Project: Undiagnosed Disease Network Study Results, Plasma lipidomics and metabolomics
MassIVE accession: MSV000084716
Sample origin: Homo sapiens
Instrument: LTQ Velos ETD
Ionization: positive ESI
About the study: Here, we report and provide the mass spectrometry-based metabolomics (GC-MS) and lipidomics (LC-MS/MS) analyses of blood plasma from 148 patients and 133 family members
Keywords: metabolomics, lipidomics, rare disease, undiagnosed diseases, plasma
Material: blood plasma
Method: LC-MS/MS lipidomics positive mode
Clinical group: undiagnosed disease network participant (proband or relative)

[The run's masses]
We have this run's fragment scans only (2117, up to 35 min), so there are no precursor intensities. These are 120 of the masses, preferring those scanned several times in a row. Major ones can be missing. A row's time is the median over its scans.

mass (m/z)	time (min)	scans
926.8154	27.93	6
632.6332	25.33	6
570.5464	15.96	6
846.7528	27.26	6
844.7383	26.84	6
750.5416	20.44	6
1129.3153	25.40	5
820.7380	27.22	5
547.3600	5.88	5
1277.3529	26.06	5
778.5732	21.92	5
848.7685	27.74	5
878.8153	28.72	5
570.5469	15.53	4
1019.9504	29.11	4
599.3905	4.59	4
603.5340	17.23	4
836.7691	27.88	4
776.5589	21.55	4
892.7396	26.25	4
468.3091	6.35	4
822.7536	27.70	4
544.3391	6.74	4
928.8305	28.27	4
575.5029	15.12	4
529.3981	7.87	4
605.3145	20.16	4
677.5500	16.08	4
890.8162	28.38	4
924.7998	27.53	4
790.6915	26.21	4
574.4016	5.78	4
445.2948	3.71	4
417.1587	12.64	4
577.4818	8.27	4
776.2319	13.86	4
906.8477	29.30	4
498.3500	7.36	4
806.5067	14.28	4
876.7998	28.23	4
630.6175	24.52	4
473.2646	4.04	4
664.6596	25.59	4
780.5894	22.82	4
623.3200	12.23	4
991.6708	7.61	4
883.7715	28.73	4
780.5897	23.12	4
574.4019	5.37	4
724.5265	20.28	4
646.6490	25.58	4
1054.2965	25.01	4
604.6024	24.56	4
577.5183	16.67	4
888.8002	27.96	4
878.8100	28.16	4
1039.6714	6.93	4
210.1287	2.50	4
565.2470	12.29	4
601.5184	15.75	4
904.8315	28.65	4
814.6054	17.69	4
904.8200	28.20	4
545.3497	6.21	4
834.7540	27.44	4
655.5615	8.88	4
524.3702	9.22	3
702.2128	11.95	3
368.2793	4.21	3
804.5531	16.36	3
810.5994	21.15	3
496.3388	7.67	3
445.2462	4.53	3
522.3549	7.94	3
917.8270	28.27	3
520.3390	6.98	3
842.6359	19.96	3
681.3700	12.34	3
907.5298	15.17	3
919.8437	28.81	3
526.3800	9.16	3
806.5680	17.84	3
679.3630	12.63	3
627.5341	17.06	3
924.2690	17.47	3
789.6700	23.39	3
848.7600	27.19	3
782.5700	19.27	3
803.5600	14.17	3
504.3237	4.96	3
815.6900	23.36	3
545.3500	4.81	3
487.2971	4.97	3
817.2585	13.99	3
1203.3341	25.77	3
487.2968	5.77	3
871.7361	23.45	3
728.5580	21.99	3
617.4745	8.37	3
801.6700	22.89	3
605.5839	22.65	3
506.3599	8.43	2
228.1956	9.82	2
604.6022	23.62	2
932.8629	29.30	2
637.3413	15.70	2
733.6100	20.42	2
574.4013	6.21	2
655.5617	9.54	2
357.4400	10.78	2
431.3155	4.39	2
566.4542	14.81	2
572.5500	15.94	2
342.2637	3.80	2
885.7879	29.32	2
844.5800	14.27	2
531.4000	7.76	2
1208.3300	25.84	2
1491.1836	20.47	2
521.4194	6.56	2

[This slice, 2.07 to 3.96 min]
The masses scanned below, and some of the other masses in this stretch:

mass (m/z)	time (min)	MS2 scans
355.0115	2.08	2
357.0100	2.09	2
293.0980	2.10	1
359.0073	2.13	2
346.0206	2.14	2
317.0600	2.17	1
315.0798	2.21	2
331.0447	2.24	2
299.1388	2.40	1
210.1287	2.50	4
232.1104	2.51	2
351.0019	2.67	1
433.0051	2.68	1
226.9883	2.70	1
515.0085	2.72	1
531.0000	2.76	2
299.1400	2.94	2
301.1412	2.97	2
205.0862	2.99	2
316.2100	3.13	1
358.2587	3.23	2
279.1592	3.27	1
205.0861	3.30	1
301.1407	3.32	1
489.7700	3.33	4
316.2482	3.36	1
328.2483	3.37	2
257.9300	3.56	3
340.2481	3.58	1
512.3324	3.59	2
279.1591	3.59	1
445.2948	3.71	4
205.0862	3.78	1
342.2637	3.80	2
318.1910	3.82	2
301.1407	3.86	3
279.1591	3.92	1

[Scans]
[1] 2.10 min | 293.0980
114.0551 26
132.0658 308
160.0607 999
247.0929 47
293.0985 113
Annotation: Best structure, with high confidence: EDTA, O=C(O)CN(CCN(CC(=O)O)CC(=O)O)CC(=O)O (C10H16N2O8, [M+H]+). Class: Carboxylic acids and derivatives.
Annotated peaks: 132.0658 = C5H10NO3+; 160.0607 = C6H10NO4+ (piece *CCN(CC(=O)O)CC(=O)O); 247.0929 = C9H15N2O6+ (loss of CH2O2); 293.0985 = C10H17N2O8+ (precursor)
Structure candidates for C10H16N2O8 [M+H]+, most likely first: EDTA, O=C(O)CN(CCN(CC(=O)O)CC(=O)O)CC(=O)O 94%; none of these 6%

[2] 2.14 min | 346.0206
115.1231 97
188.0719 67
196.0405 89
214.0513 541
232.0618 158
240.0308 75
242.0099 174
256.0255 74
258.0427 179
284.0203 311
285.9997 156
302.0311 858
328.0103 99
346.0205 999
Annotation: Likely metal adduct ion.

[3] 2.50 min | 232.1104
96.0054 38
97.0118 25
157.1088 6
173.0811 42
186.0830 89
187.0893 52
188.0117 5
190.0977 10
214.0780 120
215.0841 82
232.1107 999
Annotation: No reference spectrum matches. No formula scored well. Losses from the precursor: NH3 to 215.0841, CH3NO to 187.0893.

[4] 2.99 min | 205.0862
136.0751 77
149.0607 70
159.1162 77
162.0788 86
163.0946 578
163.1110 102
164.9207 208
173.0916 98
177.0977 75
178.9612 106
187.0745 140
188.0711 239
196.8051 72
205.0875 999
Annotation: Best ion formula, uncertain: C12H13O3+. A better scan would help confirm this.

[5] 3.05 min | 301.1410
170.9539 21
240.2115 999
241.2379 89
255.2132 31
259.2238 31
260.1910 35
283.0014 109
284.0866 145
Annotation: Ion formula C16H22NaO4+; adduct and structure open. This ion alone may not settle the call. Some main peaks are unassigned, so the spectrum may be mixed.

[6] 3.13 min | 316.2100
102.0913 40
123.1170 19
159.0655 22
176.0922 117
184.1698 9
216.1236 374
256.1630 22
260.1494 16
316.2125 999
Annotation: [M+H]+ of C16H29NO5; best candidate, uncertain: COC(=O)CCC(=O)OCCN1C(C)(C)CC(O)CC1(C)C.
Annotated peaks: 102.0913 = C5H12NO+; 123.1170 = C9H15+; 159.0655 = C7H11O4+; 176.0922 = C7H14NO4+; 216.1236 = C10H18NO4+; 260.1494 = C12H22NO5+ (loss of C4H8); 316.2125 = C16H30NO5+ (precursor)
Structure candidates for C16H29NO5 [M+H]+, most likely first: COC(=O)CCC(=O)OCCN1C(C)(C)CC(O)CC1(C)C 64%; C=C(CC(=O)OC)OOCCN1C(C)(C)CC(O)CC1(C)C 6%; COC(=O)CCC(=O)OCCN1C(C)(C)CCC(O)C1(C)C 3%; none of these 27%

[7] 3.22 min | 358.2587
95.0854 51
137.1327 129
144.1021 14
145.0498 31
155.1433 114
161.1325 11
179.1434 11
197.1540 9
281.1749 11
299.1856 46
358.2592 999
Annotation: Likely formula C19H35NO5 ([M+H]+, ion C19H36NO5+).
Annotated peaks: 95.0854 = C7H11+; 137.1327 = C10H17+; 144.1021 = C7H14NO2+; 145.0498 = C6H9O4+; 155.1433 = C10H19O+; 161.1325 = C12H17+; 179.1434 = C12H19O+; 197.1540 = C12H21O2+; 281.1749 = C16H25O4+; 299.1856 = C16H27O5+ (loss of C3H9N); 358.2592 = C19H36NO5+ (precursor)

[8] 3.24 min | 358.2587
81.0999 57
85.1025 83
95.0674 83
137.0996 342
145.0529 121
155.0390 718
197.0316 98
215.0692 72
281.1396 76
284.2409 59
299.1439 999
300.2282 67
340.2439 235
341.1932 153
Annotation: Ion formula C19H36NO5+; adduct and structure open. A better scan would help confirm this. Some main peaks are unassigned, so the spectrum may be mixed.

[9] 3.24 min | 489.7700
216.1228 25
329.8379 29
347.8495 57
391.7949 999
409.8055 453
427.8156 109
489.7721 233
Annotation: Likely inorganic or metal-containing ion.

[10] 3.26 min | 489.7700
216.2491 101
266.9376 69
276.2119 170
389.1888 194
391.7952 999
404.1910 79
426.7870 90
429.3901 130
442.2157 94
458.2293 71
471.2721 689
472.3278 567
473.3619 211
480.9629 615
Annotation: Likely inorganic or metal-containing ion. A better scan would help confirm this.

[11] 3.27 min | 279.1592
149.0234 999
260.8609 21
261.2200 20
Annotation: Tentatively Dibutyl phthalate, CCCCOC(=O)c1ccccc1C(=O)OCCCC or a related isomer (C16H22O4, [M+H]+). Class: Benzene and substituted derivatives.
Annotated peaks: 149.0234 = C8H5O3+

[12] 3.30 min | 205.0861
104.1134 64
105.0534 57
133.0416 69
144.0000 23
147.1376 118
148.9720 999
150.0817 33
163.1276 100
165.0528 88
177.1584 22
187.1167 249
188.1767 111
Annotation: Best ion formula, uncertain: C12H13O3+. A better scan would help confirm this. Some main peaks are unassigned, so the spectrum may be mixed.

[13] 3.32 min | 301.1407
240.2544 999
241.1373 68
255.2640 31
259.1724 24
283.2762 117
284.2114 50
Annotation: Ion formula C16H22NaO4+; adduct and structure open. This ion alone may not settle the call. Some main peaks are unassigned, so the spectrum may be mixed.

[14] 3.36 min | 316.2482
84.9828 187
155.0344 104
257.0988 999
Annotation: Best ion formula, uncertain: C17H34NO4+. A better scan would help confirm this. Some main peaks are unassigned, so the spectrum may be mixed.

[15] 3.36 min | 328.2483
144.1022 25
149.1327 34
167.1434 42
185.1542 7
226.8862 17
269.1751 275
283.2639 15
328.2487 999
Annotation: Ion formula C18H34NO4+; adduct and structure open. Class: Fatty Acyls.
Annotated peaks: 144.1022 = C7H14NO2+; 149.1327 = C11H17+; 167.1434 = C11H19O+; 269.1751 = C15H25O4+ (loss of C3H9N); 328.2487 = C18H34NO4+ (precursor)

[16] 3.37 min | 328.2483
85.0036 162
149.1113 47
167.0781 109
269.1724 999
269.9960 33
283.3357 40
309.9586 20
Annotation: Ion formula C18H34NO4+; adduct and structure open. A better scan would help confirm this.

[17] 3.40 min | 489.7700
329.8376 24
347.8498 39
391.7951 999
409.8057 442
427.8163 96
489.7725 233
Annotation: Likely inorganic or metal-containing ion.

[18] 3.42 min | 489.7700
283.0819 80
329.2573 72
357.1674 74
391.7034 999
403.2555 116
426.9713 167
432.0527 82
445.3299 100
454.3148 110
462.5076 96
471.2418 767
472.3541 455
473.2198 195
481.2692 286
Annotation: Likely inorganic or metal-containing ion. A better scan would help confirm this.

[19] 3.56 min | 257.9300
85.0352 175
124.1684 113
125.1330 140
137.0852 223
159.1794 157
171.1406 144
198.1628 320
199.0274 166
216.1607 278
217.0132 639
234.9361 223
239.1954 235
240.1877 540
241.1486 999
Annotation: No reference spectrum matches. No formula scored well.

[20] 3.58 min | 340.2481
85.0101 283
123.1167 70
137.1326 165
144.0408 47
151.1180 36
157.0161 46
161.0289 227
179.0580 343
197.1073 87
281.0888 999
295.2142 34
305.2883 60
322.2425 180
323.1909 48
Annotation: Best ion formula, uncertain: C19H34NO4+. Some main peaks are unassigned, so the spectrum may be mixed.

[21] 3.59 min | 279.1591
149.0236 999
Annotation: Tentatively Dibutyl phthalate, CCCCOC(=O)c1ccccc1C(=O)OCCCC or a related isomer (C16H22O4, [M+H]+).
Annotated peaks: 149.0236 = C8H5O3+

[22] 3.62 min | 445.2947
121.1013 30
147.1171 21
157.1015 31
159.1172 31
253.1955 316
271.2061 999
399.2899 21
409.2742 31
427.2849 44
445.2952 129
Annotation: Ion formula C27H41O5+; adduct and structure open. Class: Steroids and steroid derivatives.
Annotated peaks: 253.1955 = C19H25+; 271.2061 = C19H27O+; 427.2849 = C27H39O4+ (loss of H2O); 445.2952 = C27H41O5+ (precursor)

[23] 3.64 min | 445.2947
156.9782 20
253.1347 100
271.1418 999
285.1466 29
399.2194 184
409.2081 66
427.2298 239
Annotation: Ion formula C27H41O5+; adduct and structure open. A better scan would help confirm this. Some main peaks are unassigned, so the spectrum may be mixed.

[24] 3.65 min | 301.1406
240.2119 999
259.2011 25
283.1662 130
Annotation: Ion formula C16H22NaO4+; adduct and structure open. This ion alone may not settle the call. Some main peaks are unassigned, so the spectrum may be mixed.

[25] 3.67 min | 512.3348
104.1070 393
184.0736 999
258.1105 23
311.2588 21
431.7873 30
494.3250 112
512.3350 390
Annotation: Tentatively the lipid LPC 16:0;O (C24H50NO8P, [M+H]+).
Annotated peaks: 104.1070 = C5H14NO+; 184.0736 = C5H15NO4P+; 494.3250 = C24H49NO7P+ (loss of H2O); 512.3350 = C24H51NO8P+ (precursor)

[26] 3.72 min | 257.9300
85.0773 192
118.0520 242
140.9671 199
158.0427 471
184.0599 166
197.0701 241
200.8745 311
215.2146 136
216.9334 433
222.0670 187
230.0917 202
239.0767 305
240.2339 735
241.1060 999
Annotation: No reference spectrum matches. No formula scored well.

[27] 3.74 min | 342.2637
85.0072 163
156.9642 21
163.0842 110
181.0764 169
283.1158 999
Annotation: Best ion formula, uncertain: C19H36NO4+. A better scan would help confirm this. Some main peaks are unassigned, so the spectrum may be mixed.

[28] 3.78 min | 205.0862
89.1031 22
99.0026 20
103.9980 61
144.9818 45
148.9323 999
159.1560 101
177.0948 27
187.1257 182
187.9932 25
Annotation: Best ion formula, uncertain: C12H13O3+. A better scan would help confirm this. Some main peaks are unassigned, so the spectrum may be mixed.

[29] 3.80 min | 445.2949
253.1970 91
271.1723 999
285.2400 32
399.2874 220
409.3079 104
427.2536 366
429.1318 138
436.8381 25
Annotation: Ion formula C27H41O5+; adduct and structure open. A better scan would help confirm this. Some main peaks are unassigned, so the spectrum may be mixed.

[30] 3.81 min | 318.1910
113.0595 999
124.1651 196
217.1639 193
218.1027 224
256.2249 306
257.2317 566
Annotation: Ion formula C15H28NO6+; adduct and structure open. A better scan would help confirm this.

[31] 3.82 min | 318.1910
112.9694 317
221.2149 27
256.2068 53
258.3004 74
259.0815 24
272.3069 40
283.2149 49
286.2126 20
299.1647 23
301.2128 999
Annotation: Best ion formula, uncertain: C15H28NO6+. A better scan would help confirm this. Some main peaks are unassigned, so the spectrum may be mixed.

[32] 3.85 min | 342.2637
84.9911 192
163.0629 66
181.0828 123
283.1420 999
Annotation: Best ion formula, uncertain: C19H36NO4+. A better scan would help confirm this. Some main peaks are unassigned, so the spectrum may be mixed.

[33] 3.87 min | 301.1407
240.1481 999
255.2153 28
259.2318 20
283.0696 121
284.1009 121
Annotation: Best ion formula, uncertain: C16H22NaO4+.
Annotated peaks: 240.1481 = C15H21NaO+•

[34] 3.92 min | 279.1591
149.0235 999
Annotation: Tentatively Dibutyl phthalate, CCCCOC(=O)c1ccccc1C(=O)OCCCC or a related isomer (C16H22O4, [M+H]+).
Annotated peaks: 149.0235 = C8H5O3+

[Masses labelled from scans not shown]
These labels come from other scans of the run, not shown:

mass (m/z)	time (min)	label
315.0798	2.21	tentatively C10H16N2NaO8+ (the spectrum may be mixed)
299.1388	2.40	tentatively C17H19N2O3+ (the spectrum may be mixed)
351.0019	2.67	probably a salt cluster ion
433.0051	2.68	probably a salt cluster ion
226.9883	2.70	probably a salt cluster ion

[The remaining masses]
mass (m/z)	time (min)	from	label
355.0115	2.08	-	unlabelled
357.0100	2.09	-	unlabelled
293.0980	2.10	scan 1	EDTA, C10H16N2O8 [M+H]+, usually a lab contaminant
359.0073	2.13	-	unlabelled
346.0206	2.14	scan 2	probably a metal adduct ion
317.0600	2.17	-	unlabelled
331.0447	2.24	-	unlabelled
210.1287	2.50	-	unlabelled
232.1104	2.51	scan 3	unlabelled
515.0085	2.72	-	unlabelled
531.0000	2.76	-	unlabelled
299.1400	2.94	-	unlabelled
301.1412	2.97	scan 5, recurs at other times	probably C16H22NaO4+ (the spectrum may be mixed) (perhaps background, or a peak's tail)
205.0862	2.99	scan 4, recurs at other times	tentatively C12H13O3+ (perhaps background, or a peak's tail)
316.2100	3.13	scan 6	tentatively COC(=O)CCC(=O)OCCN1C(C)(C)CC(O)CC1(C)C, C16H29NO5 [M+H]+, usually a lab contaminant
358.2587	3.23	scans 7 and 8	probably C19H35NO5 [M+H]+
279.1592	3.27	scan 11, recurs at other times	tentatively Dibutyl phthalate or an isomer, C16H22O4 [M+H]+, usually a lab contaminant (perhaps background, or a peak's tail)
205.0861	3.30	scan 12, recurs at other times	tentatively C12H13O3+ (the spectrum may be mixed) (perhaps background, or a peak's tail)
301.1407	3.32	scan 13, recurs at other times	probably C16H22NaO4+ (the spectrum may be mixed) (perhaps background, or a peak's tail)
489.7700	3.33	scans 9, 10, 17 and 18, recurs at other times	probably an inorganic or metal-containing ion (perhaps background, or a peak's tail)
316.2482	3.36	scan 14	tentatively C17H34NO4+ (the spectrum may be mixed)
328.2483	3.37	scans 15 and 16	C18H34NO4+
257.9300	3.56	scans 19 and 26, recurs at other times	unlabelled (perhaps background, or a peak's tail)
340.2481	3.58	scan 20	tentatively C19H34NO4+ (the spectrum may be mixed)
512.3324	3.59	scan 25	tentatively LPC 16:0;O, C24H50NO8P [M+H]+
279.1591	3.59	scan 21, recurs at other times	tentatively Dibutyl phthalate or an isomer, C16H22O4 [M+H]+, usually a lab contaminant (perhaps background, or a peak's tail)
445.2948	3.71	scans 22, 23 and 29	C27H41O5+
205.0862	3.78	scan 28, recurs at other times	tentatively C12H13O3+ (the spectrum may be mixed) (perhaps background, or a peak's tail)
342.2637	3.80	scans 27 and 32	tentatively C19H36NO4+ (the spectrum may be mixed)
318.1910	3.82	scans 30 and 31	probably C15H28NO6+
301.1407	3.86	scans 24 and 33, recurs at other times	probably C16H22NaO4+ (the spectrum may be mixed) (perhaps background, or a peak's tail)
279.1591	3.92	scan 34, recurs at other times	tentatively Dibutyl phthalate or an isomer, C16H22O4 [M+H]+, usually a lab contaminant (perhaps background, or a peak's tail)